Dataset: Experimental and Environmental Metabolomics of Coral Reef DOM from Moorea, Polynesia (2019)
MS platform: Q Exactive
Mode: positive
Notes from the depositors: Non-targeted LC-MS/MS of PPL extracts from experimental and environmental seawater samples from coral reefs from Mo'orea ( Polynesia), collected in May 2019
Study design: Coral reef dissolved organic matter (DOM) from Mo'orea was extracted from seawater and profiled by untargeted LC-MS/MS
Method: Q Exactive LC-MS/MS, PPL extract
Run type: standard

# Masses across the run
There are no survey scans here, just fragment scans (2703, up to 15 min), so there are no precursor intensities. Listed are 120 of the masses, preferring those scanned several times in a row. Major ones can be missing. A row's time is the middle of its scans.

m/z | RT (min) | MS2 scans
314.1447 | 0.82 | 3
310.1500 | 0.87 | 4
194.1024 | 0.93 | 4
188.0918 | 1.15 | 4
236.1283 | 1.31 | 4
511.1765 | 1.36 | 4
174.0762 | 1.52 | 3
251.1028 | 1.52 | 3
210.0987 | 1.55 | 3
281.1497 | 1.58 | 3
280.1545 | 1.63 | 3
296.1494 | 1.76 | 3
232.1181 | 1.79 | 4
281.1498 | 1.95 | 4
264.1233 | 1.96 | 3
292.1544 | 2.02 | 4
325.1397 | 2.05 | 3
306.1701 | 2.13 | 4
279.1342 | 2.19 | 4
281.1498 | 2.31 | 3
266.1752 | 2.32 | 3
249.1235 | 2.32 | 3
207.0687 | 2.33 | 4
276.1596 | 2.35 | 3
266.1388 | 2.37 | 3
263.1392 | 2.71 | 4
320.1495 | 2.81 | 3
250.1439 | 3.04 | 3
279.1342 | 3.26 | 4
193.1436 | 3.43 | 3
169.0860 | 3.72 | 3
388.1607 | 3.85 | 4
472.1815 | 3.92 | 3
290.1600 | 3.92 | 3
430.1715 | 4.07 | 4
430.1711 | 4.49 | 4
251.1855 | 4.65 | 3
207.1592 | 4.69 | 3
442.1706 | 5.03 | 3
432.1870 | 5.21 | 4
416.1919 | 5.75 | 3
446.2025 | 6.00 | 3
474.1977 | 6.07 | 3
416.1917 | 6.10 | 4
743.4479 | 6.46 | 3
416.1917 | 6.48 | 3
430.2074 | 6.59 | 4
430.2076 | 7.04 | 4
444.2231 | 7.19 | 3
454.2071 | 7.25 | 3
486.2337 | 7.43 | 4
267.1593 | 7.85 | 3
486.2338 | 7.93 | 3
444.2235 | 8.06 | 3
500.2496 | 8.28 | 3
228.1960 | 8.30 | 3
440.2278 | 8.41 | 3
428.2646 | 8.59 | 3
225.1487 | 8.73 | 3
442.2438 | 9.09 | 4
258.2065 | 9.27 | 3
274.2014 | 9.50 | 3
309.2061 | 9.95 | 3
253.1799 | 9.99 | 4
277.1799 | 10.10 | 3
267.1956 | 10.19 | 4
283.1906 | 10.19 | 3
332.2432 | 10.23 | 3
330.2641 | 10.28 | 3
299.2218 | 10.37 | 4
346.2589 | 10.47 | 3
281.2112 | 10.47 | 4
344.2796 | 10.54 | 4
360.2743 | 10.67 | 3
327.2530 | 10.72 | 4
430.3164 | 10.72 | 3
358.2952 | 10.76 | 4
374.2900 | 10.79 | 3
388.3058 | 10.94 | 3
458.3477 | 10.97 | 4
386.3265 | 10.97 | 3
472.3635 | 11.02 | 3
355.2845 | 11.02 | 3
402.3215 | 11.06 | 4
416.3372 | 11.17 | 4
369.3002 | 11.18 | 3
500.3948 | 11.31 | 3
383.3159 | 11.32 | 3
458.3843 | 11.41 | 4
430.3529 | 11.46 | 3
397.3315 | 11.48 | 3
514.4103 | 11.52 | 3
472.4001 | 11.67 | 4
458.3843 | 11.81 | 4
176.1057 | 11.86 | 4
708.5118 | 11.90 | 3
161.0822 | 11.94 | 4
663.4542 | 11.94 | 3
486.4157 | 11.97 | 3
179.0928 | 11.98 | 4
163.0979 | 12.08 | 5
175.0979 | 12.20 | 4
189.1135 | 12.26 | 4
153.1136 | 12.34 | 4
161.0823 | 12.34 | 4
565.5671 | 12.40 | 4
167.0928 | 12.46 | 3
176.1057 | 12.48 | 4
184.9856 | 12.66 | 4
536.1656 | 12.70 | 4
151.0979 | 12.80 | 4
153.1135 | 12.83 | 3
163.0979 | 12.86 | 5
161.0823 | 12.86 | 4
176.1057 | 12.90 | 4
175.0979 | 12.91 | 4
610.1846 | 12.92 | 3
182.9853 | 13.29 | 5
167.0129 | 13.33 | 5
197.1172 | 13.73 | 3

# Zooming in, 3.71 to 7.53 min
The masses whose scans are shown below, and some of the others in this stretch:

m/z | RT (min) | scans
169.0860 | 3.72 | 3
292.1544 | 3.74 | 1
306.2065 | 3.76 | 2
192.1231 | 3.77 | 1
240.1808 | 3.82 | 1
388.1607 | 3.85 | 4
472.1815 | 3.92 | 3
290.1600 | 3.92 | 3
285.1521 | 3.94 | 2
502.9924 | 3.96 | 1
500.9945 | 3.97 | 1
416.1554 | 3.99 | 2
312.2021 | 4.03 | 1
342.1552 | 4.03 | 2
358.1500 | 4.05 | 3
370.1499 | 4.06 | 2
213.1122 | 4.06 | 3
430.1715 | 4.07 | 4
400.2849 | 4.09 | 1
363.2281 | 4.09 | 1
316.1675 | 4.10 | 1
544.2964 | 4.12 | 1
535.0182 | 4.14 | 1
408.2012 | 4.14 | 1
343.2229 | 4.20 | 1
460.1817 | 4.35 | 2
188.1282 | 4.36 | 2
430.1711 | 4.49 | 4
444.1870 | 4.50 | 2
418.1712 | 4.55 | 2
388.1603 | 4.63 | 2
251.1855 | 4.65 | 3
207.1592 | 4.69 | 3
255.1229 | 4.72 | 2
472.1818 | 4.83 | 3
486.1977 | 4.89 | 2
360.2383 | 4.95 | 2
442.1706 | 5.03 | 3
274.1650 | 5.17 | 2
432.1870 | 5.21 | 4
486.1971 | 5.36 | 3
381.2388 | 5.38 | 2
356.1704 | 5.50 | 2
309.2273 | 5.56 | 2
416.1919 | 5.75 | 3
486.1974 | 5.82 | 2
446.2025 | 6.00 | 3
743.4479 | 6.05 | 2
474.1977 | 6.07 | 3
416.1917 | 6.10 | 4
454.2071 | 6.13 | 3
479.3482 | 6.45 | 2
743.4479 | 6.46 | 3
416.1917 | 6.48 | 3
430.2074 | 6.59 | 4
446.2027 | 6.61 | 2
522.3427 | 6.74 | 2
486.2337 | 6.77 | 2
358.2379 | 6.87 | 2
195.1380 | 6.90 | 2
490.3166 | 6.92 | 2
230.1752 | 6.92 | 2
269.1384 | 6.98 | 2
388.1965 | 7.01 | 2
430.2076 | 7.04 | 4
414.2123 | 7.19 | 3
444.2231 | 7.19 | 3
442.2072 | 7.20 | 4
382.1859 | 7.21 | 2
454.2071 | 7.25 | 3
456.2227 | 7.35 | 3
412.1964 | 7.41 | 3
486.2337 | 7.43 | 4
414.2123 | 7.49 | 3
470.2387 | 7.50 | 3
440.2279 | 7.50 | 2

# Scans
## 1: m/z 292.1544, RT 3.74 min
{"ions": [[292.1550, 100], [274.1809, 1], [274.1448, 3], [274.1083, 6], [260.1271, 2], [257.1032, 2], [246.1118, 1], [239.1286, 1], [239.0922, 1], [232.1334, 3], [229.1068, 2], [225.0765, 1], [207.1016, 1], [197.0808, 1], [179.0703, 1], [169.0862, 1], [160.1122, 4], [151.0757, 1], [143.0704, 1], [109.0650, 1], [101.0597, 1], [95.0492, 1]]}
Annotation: Ion formula probably C16H22NO4+. Estimated probability 0.81.
Fragment ions:
- 292.1550: precursor
- 274.1448: C16H20NO3+ (loss of H2O)
- 246.1118: C14H16NO3+ (loss of C2H6O)
- 239.1286: C13H19O4+ (loss of C3H3N)
- 232.1334: C14H18NO2+ (loss of C2H4O2)
- 207.1016: C12H15O3+ (loss of C4H7NO)
- 197.0808: C10H13O4+ (loss of C6H9N)
- 179.0703: C10H11O3+
- 169.0862: C9H13O3+
- 160.1122: C11H14N+
- 151.0757: C9H11O2+
- 143.0704: C7H11O3+
- 109.0650: C7H9O+
- 101.0597: C5H9O2+
- 95.0492: C6H7O+

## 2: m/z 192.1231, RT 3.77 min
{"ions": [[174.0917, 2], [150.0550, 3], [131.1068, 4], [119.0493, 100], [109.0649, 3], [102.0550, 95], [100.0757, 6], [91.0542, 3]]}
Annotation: Ion formula probably C8H18NO4+.

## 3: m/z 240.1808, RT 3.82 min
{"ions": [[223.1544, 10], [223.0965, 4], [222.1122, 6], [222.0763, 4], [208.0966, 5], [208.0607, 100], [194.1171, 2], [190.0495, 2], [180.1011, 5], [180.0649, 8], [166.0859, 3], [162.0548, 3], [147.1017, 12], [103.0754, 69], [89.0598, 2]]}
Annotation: Ion formula C10H26NO5+; adduct and structure open. This scan alone may not settle the call.

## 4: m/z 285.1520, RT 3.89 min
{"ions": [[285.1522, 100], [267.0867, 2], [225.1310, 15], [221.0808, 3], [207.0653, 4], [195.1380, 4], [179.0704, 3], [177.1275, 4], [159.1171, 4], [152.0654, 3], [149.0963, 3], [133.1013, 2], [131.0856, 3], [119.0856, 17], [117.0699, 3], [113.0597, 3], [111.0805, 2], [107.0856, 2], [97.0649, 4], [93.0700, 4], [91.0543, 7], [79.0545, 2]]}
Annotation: Ion formula probably C15H25O3S+. Estimated probability 0.85.
Fragment ions:
- 285.1522: precursor
- 225.1310: C13H21OS+ (loss of C2H4O2)
- 195.1380: C12H19O2+ (loss of C3H6OS)
- 179.0704: C10H11O3+
- 177.1275: C12H17O+
- 159.1171: C12H15+
- 152.0654: C9H12S+•
- 149.0963: C10H13O+
- 133.1013: C10H13+
- 131.0856: C10H11+
- 119.0856: C9H11+
- 117.0699: C9H9+
- 113.0597: C6H9O2+
- 111.0805: C7H11O+
- 107.0856: C8H11+
- 97.0649: C6H9O+
- 93.0700: C7H9+
- 91.0543: C7H7+
- 79.0545: C6H7+

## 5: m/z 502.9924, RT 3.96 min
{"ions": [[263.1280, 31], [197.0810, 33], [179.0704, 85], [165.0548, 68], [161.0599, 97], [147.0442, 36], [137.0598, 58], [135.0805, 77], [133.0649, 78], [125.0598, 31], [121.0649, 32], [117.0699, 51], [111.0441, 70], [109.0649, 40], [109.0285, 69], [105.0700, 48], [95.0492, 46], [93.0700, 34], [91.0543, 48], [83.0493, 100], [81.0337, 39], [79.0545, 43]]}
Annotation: Small ions: 137.0598 C8H9O2+, 135.0805 C9H11O+, 125.0598 C7H9O2+, 121.0649 C8H9O+, 117.0699 C9H9+, 111.0441 C6H7O2+, 109.0649 C7H9O+, 109.0285 C6H5O2+, 105.0700 C8H9+, 95.0492 C6H7O+, 93.0700 C7H9+, 91.0543 C7H7+, 83.0493 C5H7O+, 81.0337 C5H5O+, 79.0545 C6H7+.

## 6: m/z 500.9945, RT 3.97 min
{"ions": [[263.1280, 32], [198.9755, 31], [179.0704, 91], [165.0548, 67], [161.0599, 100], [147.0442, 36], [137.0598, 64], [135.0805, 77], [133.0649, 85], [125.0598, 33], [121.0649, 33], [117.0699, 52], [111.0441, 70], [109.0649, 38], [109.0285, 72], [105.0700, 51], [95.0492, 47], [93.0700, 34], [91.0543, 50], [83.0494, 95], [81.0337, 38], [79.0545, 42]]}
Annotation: Candidate ion formulas, none certain: C24H15BrNaO6+ 0.13. Small ions: 137.0598 C8H9O2+, 135.0805 C9H11O+, 125.0598 C7H9O2+, 121.0649 C8H9O+, 117.0699 C9H9+, 111.0441 C6H7O2+, 109.0649 C7H9O+, 109.0285 C6H5O2+, 105.0700 C8H9+, 95.0492 C6H7O+, 93.0700 C7H9+, 91.0543 C7H7+, 83.0494 C5H7O+, 81.0337 C5H5O+, 79.0545 C6H7+.

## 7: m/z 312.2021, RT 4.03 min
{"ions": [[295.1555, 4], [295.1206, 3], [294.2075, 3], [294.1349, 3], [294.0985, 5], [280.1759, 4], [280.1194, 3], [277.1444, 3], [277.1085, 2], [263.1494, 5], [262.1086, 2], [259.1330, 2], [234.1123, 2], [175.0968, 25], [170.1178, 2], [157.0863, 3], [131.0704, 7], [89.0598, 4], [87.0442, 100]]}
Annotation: Ion C13H30NO7+, likely [M+NH4]+ of C13H26O7; structure open. This scan alone may not settle the call. Estimated probability 0.92.
Fragment ions:
- 263.1494: C12H23O6+
- 131.0704: C6H11O3+
- 89.0598: C4H9O2+
- 87.0442: C4H7O2+

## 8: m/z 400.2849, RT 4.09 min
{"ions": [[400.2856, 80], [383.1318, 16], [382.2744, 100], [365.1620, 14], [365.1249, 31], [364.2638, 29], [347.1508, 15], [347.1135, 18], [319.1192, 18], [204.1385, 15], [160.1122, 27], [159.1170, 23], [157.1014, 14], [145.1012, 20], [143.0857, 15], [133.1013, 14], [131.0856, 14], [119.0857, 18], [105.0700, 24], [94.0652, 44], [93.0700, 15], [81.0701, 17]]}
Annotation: Ion C25H38NO3+, likely [M+H]+ of C25H37NO3; structure open. Estimated probability 0.87.
Fragment ions:
- 400.2856: precursor
- 382.2744: C25H36NO2+ (loss of H2O)
- 364.2638: C25H34NO+ (loss of 2 H2O)
- 204.1385: C13H18NO+
- 160.1122: C11H14N+
- 159.1170: C12H15+
- 157.1014: C12H13+
- 145.1012: C11H13+
- 143.0857: C11H11+
- 133.1013: C10H13+
- 131.0856: C10H11+
- 119.0857: C9H11+
- 105.0700: C8H9+
- 94.0652: C6H8N+
- 93.0700: C7H9+
- 81.0701: C6H9+

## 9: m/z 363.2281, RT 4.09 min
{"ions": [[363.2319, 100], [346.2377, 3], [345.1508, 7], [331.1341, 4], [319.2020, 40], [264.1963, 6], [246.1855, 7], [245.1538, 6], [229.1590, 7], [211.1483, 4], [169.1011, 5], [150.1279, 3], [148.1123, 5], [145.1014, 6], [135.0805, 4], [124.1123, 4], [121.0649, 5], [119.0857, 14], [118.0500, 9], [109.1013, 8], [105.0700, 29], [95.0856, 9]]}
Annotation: Ion formula probably C20H31N2O4+. Estimated probability 0.79.
Fragment ions:
- 363.2319: precursor
- 319.2020: C18H27N2O3+ (loss of C2H4O)
- 264.1963: C16H26NO2+ (loss of C4H5NO2)
- 246.1855: C16H24NO+
- 245.1538: C16H21O2+
- 229.1590: C16H21O+
- 211.1483: C16H19+
- 169.1011: C13H13+
- 150.1279: C10H16N+
- 148.1123: C10H14N+
- 145.1014: C11H13+
- 135.0805: C9H11O+
- 124.1123: C8H14N+
- 121.0649: C8H9O+
- 119.0857: C9H11+
- 118.0500: C4H8NO3+
- 109.1013: C8H13+
- 105.0700: C8H9+
- 95.0856: C7H11+

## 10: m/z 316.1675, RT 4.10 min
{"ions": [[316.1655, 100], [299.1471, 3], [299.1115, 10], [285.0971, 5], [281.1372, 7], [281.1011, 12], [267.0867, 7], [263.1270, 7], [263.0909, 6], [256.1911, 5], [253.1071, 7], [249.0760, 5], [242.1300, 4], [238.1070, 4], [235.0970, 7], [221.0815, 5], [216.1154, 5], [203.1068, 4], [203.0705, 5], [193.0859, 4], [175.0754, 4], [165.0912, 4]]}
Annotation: Likely calcium adduct ion: CaC13H28N2O4+. Estimated probability 0.63.

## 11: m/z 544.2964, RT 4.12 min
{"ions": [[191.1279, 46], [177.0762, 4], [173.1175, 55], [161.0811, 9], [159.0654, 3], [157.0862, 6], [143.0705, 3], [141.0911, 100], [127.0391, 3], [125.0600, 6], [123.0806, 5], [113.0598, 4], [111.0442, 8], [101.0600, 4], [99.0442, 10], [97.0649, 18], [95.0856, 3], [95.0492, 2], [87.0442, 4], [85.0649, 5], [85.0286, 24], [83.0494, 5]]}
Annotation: Ion formula probably C23H46NO13+. Estimated probability 0.56.
Fragment ions:
- 191.1279: C9H19O4+
- 177.0762: C7H13O5+
- 173.1175: C9H17O3+
- 161.0811: C7H13O4+
- 157.0862: C8H13O3+
- 141.0911: C8H13O2+
- 125.0600: C7H9O2+
- 123.0806: C8H11O+
- 111.0442: C6H7O2+
- 101.0600: C5H9O2+
- 99.0442: C5H7O2+
- 97.0649: C6H9O+
- 85.0649: C5H9O+
- 85.0286: C4H5O2+
- 83.0494: C5H7O+

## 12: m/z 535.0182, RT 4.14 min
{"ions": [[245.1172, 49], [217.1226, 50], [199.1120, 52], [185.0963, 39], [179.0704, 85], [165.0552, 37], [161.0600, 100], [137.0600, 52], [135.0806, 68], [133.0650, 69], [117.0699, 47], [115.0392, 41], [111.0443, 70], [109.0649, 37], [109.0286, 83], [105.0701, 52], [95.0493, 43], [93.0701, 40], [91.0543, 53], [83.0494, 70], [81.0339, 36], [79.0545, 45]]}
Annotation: Small ions: 137.0600 C8H9O2+, 135.0806 C9H11O+, 117.0699 C9H9+, 115.0392 C5H7O3+, 111.0443 C6H7O2+, 109.0649 C7H9O+, 109.0286 C6H5O2+, 105.0701 C8H9+, 95.0493 C6H7O+, 93.0701 C7H9+, 91.0543 C7H7+, 83.0494 C5H7O+, 81.0339 C5H5O+, 79.0545 C6H7+.

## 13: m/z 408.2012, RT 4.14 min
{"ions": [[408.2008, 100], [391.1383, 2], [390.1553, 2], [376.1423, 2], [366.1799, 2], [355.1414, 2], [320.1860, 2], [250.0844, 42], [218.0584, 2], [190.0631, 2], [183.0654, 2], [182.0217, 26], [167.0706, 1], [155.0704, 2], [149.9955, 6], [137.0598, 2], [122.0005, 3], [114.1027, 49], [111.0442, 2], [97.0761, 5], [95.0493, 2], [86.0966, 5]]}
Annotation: Small ions: 114.1027 C5H12N3+, 97.0761 C5H9N2+, 86.0966 C5H12N+.

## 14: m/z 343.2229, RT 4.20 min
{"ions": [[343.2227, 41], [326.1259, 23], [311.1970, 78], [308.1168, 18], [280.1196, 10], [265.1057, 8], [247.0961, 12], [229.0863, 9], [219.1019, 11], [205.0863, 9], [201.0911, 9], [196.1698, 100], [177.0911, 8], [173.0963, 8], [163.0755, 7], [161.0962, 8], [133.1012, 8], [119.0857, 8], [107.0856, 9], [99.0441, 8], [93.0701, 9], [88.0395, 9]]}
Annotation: Ion C17H31N2O5+, likely [M+H]+ of C17H30N2O5; structure open. This scan alone may not settle the call. Estimated probability 0.85.
Fragment ions:
- 343.2227: precursor
- 311.1970: C16H27N2O4+ (loss of CH4O)
- 196.1698: C12H22NO+
- 177.0911: C11H13O2+
- 173.0963: C12H13O+
- 163.0755: C10H11O2+
- 161.0962: C11H13O+
- 133.1012: C10H13+
- 119.0857: C9H11+
- 107.0856: C8H11+
- 99.0441: C5H7O2+
- 93.0701: C7H9+
- 88.0395: C3H6NO2+

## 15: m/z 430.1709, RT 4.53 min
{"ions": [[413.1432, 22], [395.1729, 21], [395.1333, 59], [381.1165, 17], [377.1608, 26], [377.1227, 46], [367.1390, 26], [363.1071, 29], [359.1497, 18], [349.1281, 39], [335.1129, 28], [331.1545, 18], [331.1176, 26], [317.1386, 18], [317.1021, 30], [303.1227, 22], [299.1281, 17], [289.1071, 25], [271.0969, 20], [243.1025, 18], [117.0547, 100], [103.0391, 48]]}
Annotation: Ion C19H28NO10+, likely [M+NH4]+ of C19H24O10; structure open. Estimated probability 0.95.
Fragment ions:
- 395.1333: C19H23O9+ (loss of H2O + NH3)
- 377.1227: C19H21O8+ (loss of 2 H2O + NH3)
- 367.1390: C18H23O8+ (loss of CH5NO2)
- 363.1071: C18H19O8+
- 349.1281: C18H21O7+
- 335.1129: C17H19O7+
- 331.1176: C18H19O6+
- 317.1386: C18H21O5+
- 317.1021: C17H17O6+
- 303.1227: C17H19O5+
- 299.1281: C18H19O4+
- 289.1071: C16H17O5+
- 271.0969: C16H15O4+
- 117.0547: C5H9O3+
- 103.0391: C4H7O3+

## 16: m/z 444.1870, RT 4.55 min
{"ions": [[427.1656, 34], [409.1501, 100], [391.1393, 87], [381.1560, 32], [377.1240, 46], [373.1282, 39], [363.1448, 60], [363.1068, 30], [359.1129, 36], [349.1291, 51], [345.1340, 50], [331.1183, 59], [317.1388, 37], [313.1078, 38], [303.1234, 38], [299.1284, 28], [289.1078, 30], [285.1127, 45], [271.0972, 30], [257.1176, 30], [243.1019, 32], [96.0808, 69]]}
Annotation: Ion formula C20H30NO10+; adduct and structure open. Estimated probability 1.00.
Fragment ions:
- 409.1501: C20H25O9+ (loss of H2O + NH3)
- 391.1393: C20H23O8+ (loss of 2 H2O + NH3)
- 377.1240: C19H21O8+
- 373.1282: C20H21O7+
- 363.1448: C19H23O7+
- 363.1068: C18H19O8+
- 359.1129: C19H19O7+
- 349.1291: C18H21O7+
- 345.1340: C19H21O6+
- 331.1183: C18H19O6+
- 317.1388: C18H21O5+
- 313.1078: C18H17O5+
- 303.1234: C17H19O5+
- 299.1284: C18H19O4+
- 285.1127: C17H17O4+
- 243.1019: C15H15O3+

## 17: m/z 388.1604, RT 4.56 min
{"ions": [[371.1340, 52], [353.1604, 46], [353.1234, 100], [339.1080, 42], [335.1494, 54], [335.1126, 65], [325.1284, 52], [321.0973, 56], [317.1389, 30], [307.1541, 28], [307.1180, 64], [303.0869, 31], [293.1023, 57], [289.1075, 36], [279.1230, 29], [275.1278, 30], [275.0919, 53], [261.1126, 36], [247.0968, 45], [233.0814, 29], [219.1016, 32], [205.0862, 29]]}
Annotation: Ion formula C17H26NO9+; adduct and structure open. Estimated probability 1.00.
Fragment ions:
- 371.1340: C17H23O9+ (loss of NH3)
- 353.1234: C17H21O8+ (loss of H2O + NH3)
- 339.1080: C16H19O8+
- 335.1126: C17H19O7+ (loss of 2 H2O + NH3)
- 325.1284: C16H21O7+ (loss of CH5NO2)
- 321.0973: C16H17O7+
- 307.1180: C16H19O6+
- 303.0869: C16H15O6+
- 293.1023: C15H17O6+
- 289.1075: C16H17O5+
- 279.1230: C15H19O5+
- 275.1278: C16H19O4+
- 275.0919: C15H15O5+
- 261.1126: C15H17O4+
- 247.0968: C14H15O4+
- 219.1016: C13H15O3+
- 205.0862: C12H13O3+

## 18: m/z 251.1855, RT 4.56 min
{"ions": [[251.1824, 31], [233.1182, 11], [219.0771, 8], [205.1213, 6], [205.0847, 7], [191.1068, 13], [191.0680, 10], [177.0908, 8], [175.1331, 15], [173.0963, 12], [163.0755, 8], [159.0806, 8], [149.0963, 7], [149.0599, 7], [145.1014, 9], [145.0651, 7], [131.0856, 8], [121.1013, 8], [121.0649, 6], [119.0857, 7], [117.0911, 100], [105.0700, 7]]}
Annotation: Ion C12H27O5+, likely [M+H]+ of C12H26O5; structure open. Estimated probability 0.97.
Fragment ions:
- 175.1331: C9H19O3+ (loss of C3H8O2)
- 149.0963: C10H13O+
- 131.0856: C10H11+
- 121.1013: C9H13+
- 121.0649: C8H9O+
- 119.0857: C9H11+
- 117.0911: C6H13O2+
- 105.0700: C8H9+

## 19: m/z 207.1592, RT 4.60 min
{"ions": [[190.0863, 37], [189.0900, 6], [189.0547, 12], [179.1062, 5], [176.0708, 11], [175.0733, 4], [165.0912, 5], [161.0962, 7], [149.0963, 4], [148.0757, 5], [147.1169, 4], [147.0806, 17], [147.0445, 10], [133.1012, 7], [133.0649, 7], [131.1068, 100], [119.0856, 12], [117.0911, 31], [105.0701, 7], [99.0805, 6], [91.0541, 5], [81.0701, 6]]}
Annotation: Ion C10H23O4+, likely [M+H]+ of C10H22O4; structure open. Estimated probability 0.97. Class: Organooxygen compounds.
Fragment ions:
- 131.1068: C7H15O2+ (loss of C3H8O2)
- 119.0856: C9H11+
- 117.0911: C6H13O2+ (loss of C4H10O2)
- 105.0701: C8H9+
- 99.0805: C6H11O+
- 91.0541: C7H7+
- 81.0701: C6H9+

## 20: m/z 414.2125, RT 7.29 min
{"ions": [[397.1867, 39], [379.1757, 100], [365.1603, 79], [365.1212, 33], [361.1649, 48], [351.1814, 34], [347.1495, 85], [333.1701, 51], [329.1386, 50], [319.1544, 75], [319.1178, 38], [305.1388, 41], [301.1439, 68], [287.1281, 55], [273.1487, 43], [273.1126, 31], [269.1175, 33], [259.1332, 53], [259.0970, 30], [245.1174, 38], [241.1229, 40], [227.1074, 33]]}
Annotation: Ion C20H32NO8+, likely [M+NH4]+ of C20H28O8; structure open. Estimated probability 1.00.
Fragment ions:
- 397.1867: C20H29O8+ (loss of NH3)
- 379.1757: C20H27O7+ (loss of H2O + NH3)
- 365.1603: C19H25O7+
- 361.1649: C20H25O6+ (loss of 2 H2O + NH3)
- 351.1814: C19H27O6+ (loss of CH5NO2)
- 347.1495: C19H23O6+
- 333.1701: C19H25O5+
- 329.1386: C19H21O5+
- 319.1544: C18H23O5+
- 319.1178: C17H19O6+
- 305.1388: C17H21O5+
- 301.1439: C18H21O4+
- 287.1281: C17H19O4+
- 273.1487: C17H21O3+
- 269.1175: C17H17O3+
- 227.1074: C15H15O2+

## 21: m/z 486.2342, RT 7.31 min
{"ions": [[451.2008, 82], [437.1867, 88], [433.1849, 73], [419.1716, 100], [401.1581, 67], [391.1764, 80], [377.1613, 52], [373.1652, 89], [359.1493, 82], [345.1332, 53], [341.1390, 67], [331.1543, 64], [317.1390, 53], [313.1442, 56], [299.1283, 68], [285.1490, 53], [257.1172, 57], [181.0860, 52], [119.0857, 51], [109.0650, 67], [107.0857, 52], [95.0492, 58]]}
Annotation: Ion formula C23H36NO10+; adduct and structure open. Estimated probability 0.99.
Fragment ions:
- 433.1849: C23H29O8+ (loss of 2 H2O + NH3)
- 419.1716: C22H27O8+
- 391.1764: C21H27O7+
- 373.1652: C21H25O6+
- 359.1493: C20H23O6+
- 341.1390: C20H21O5+
- 257.1172: C16H17O3+
- 181.0860: C10H13O3+
- 119.0857: C9H11+
- 109.0650: C7H9O+
- 107.0857: C8H11+
- 95.0492: C6H7O+

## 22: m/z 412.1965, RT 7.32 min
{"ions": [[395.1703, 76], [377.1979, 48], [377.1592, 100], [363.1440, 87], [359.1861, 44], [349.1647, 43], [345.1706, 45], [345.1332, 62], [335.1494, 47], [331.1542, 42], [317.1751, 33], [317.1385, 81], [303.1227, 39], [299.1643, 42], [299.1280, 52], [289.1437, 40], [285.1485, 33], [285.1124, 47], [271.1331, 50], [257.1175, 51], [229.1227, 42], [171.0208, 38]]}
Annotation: Ion C20H30NO8+, likely [M+NH4]+ of C20H26O8; structure open. Estimated probability 0.98.
Fragment ions:
- 395.1703: C20H27O8+ (loss of NH3)
- 377.1592: C20H25O7+ (loss of H2O + NH3)
- 363.1440: C19H23O7+
- 349.1647: C19H25O6+ (loss of CH5NO2)
- 345.1332: C19H21O6+
- 335.1494: C18H23O6+ (loss of C2H7NO2)
- 331.1542: C19H23O5+
- 317.1751: C19H25O4+ (loss of CH5NO4)
- 317.1385: C18H21O5+
- 303.1227: C17H19O5+
- 299.1643: C19H23O3+
- 299.1280: C18H19O4+
- 289.1437: C17H21O4+
- 285.1485: C18H21O3+
- 285.1124: C17H17O4+
- 271.1331: C17H19O3+
- 229.1227: C15H17O2+

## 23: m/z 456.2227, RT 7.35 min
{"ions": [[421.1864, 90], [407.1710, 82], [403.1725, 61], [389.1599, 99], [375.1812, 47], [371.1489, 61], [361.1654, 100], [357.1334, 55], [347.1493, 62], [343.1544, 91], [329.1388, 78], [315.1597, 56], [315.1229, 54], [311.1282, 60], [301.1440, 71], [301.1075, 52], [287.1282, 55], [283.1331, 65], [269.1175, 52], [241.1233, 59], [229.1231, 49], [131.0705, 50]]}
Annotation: Ion C22H34NO9+, likely [M+NH4]+ of C22H30O9; structure open. Estimated probability 0.95.
Fragment ions:
- 421.1864: C22H29O8+ (loss of H2O + NH3)
- 407.1710: C21H27O8+
- 389.1599: C21H25O7+
- 375.1812: C21H27O6+
- 371.1489: C21H23O6+
- 361.1654: C20H25O6+
- 357.1334: C20H21O6+
- 347.1493: C19H23O6+
- 343.1544: C20H23O5+
- 329.1388: C19H21O5+
- 315.1597: C19H23O4+
- 311.1282: C19H19O4+
- 241.1233: C16H17O2+
- 229.1231: C15H17O2+
- 131.0705: C6H11O3+

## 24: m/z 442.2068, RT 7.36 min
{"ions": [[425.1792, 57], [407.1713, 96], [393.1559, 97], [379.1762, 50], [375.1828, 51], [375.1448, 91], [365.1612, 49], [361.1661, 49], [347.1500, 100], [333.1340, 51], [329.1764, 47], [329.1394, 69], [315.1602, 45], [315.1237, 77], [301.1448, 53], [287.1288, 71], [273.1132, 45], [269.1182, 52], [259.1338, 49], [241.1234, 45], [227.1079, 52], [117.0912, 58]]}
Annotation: Ion C21H32NO9+, likely [M+NH4]+ of C21H28O9; structure open. Estimated probability 0.98.
Fragment ions:
- 407.1713: C21H27O8+ (loss of H2O + NH3)
- 393.1559: C20H25O8+
- 379.1762: C20H27O7+ (loss of CH5NO2)
- 375.1448: C20H23O7+
- 347.1500: C19H23O6+
- 333.1340: C18H21O6+
- 329.1394: C19H21O5+
- 315.1602: C19H23O4+
- 315.1237: C18H19O5+
- 301.1448: C18H21O4+
- 259.1338: C16H19O3+
- 241.1234: C16H17O2+
- 227.1079: C15H15O2+
- 117.0912: C6H13O2+

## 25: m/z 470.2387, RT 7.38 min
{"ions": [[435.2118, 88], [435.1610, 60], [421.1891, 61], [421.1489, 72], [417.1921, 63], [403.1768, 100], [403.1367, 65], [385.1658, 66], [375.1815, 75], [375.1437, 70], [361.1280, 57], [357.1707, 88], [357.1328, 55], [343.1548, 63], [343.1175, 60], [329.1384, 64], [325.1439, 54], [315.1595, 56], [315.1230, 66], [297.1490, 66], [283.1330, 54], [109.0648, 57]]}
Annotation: Ion C23H36NO9+, likely [M+NH4]+ of C23H32O9; structure open. Estimated probability 0.95.
Fragment ions:
- 417.1921: C23H29O7+ (loss of 2 H2O + NH3)
- 403.1768: C22H27O7+
- 385.1658: C22H25O6+
- 375.1815: C21H27O6+
- 375.1437: C20H23O7+
- 357.1707: C21H25O5+
- 357.1328: C20H21O6+
- 343.1548: C20H23O5+
- 325.1439: C20H21O4+
- 109.0648: C7H9O+

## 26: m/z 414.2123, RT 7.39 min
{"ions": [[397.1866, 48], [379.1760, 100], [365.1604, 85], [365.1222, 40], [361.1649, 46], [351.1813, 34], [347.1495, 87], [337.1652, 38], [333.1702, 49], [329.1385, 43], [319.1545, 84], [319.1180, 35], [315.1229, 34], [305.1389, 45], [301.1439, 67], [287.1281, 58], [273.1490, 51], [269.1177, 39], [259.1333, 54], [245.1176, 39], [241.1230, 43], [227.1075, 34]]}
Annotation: Ion C20H32NO8+, likely [M+NH4]+ of C20H28O8; structure open. Estimated probability 0.99.
Fragment ions:
- 397.1866: C20H29O8+ (loss of NH3)
- 379.1760: C20H27O7+ (loss of H2O + NH3)
- 365.1604: C19H25O7+
- 361.1649: C20H25O6+ (loss of 2 H2O + NH3)
- 351.1813: C19H27O6+ (loss of CH5NO2)
- 347.1495: C19H23O6+
- 337.1652: C18H25O6+ (loss of C2H7NO2)
- 333.1702: C19H25O5+
- 329.1385: C19H21O5+
- 319.1545: C18H23O5+
- 319.1180: C17H19O6+
- 315.1229: C18H19O5+
- 305.1389: C17H21O5+
- 301.1439: C18H21O4+
- 287.1281: C17H19O4+
- 273.1490: C17H21O3+
- 269.1177: C17H17O3+
- 227.1075: C15H15O2+

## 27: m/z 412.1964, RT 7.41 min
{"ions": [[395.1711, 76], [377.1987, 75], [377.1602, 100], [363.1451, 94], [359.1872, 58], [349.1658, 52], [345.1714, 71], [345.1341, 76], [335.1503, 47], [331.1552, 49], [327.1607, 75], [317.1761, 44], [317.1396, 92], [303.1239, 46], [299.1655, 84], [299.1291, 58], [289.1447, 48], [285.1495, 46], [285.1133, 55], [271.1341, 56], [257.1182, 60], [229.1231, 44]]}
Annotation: Ion C20H30NO8+, likely [M+NH4]+ of C20H26O8; structure open. Estimated probability 0.97.
Fragment ions:
- 395.1711: C20H27O8+ (loss of NH3)
- 377.1602: C20H25O7+ (loss of H2O + NH3)
- 363.1451: C19H23O7+
- 349.1658: C19H25O6+ (loss of CH5NO2)
- 345.1341: C19H21O6+
- 335.1503: C18H23O6+ (loss of C2H7NO2)
- 331.1552: C19H23O5+
- 317.1761: C19H25O4+ (loss of CH5NO4)
- 317.1396: C18H21O5+
- 303.1239: C17H19O5+
- 299.1291: C18H19O4+
- 289.1447: C17H21O4+
- 285.1495: C18H21O3+
- 285.1133: C17H17O4+
- 271.1341: C17H19O3+
- 229.1231: C15H17O2+

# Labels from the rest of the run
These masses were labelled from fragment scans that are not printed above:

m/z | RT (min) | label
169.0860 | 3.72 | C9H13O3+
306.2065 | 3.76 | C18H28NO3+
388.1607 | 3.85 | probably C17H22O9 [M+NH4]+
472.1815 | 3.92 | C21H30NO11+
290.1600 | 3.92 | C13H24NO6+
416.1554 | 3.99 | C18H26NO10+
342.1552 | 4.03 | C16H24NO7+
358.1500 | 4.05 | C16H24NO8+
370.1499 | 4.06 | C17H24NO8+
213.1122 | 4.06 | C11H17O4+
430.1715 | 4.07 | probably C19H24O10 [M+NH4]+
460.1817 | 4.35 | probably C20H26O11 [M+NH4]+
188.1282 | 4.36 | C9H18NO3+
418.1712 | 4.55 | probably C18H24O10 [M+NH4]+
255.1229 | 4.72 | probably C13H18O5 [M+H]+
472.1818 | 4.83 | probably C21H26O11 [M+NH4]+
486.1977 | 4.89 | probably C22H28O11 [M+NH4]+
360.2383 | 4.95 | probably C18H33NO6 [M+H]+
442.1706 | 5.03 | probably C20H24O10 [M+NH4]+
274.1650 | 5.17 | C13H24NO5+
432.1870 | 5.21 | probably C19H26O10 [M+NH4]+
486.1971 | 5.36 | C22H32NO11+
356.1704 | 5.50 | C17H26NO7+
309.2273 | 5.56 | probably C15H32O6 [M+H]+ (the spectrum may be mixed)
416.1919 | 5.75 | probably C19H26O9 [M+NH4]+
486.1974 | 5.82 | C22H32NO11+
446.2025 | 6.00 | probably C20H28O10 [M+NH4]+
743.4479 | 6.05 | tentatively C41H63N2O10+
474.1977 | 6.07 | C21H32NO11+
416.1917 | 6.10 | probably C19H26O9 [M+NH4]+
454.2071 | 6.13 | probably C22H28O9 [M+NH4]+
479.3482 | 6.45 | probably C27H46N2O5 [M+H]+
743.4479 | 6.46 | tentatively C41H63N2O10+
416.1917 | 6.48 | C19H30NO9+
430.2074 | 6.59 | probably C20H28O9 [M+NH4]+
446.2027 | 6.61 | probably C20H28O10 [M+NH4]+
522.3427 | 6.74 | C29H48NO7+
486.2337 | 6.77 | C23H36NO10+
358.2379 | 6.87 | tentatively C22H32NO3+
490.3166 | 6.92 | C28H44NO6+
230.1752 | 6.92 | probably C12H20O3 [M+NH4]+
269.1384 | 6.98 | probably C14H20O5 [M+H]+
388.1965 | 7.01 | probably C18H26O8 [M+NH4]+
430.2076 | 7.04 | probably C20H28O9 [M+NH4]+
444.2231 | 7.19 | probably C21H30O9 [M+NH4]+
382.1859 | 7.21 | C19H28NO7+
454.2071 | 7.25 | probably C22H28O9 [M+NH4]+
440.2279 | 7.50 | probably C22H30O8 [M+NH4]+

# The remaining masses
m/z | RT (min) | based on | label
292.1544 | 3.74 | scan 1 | tentatively C16H22NO4+
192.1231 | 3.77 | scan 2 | tentatively C8H18NO4+
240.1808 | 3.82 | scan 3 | probably C10H26NO5+
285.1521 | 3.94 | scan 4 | tentatively C15H25O3S+
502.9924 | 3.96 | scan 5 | unknown
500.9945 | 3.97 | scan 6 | unknown
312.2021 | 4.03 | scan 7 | probably C13H26O7 [M+NH4]+
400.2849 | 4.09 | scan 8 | probably C25H37NO3 [M+H]+
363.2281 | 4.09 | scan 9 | tentatively C20H31N2O4+
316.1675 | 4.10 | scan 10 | probably a calcium adduct ion
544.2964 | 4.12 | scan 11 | tentatively C23H46NO13+
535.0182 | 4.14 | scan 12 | unknown
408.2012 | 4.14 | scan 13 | unknown
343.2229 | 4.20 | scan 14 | probably C17H30N2O5 [M+H]+
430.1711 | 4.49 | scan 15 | probably C19H24O10 [M+NH4]+
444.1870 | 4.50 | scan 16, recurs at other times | C20H30NO10+ (perhaps background, or a peak's tail)
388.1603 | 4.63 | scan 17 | C17H26NO9+
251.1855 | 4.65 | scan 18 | probably C12H26O5 [M+H]+
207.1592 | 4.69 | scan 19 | probably C10H22O4 [M+H]+
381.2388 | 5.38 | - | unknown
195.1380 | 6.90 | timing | probably [M+H-H2O]+ of the molecule that gives 230.1752 (C12H20O3)
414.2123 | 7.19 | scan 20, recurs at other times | probably C20H28O8 [M+NH4]+ (perhaps background, or a peak's tail)
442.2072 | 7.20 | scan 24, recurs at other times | probably C21H28O9 [M+NH4]+ (perhaps background, or a peak's tail)
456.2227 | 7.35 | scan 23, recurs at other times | probably C22H30O9 [M+NH4]+ (perhaps background, or a peak's tail)
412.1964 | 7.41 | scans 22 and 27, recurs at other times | probably C20H26O8 [M+NH4]+ (perhaps background, or a peak's tail)
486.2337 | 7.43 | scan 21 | C23H36NO10+
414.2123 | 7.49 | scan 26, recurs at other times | probably C20H28O8 [M+NH4]+ (perhaps background, or a peak's tail)
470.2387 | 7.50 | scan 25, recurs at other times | probably C23H32O9 [M+NH4]+ (perhaps background, or a peak's tail)

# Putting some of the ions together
- At 6.92 min, 2 masses probably come from one molecule, C12H20O3: 230.1752 [M+NH4]+ and 195.1380 [M+H-H2O]+.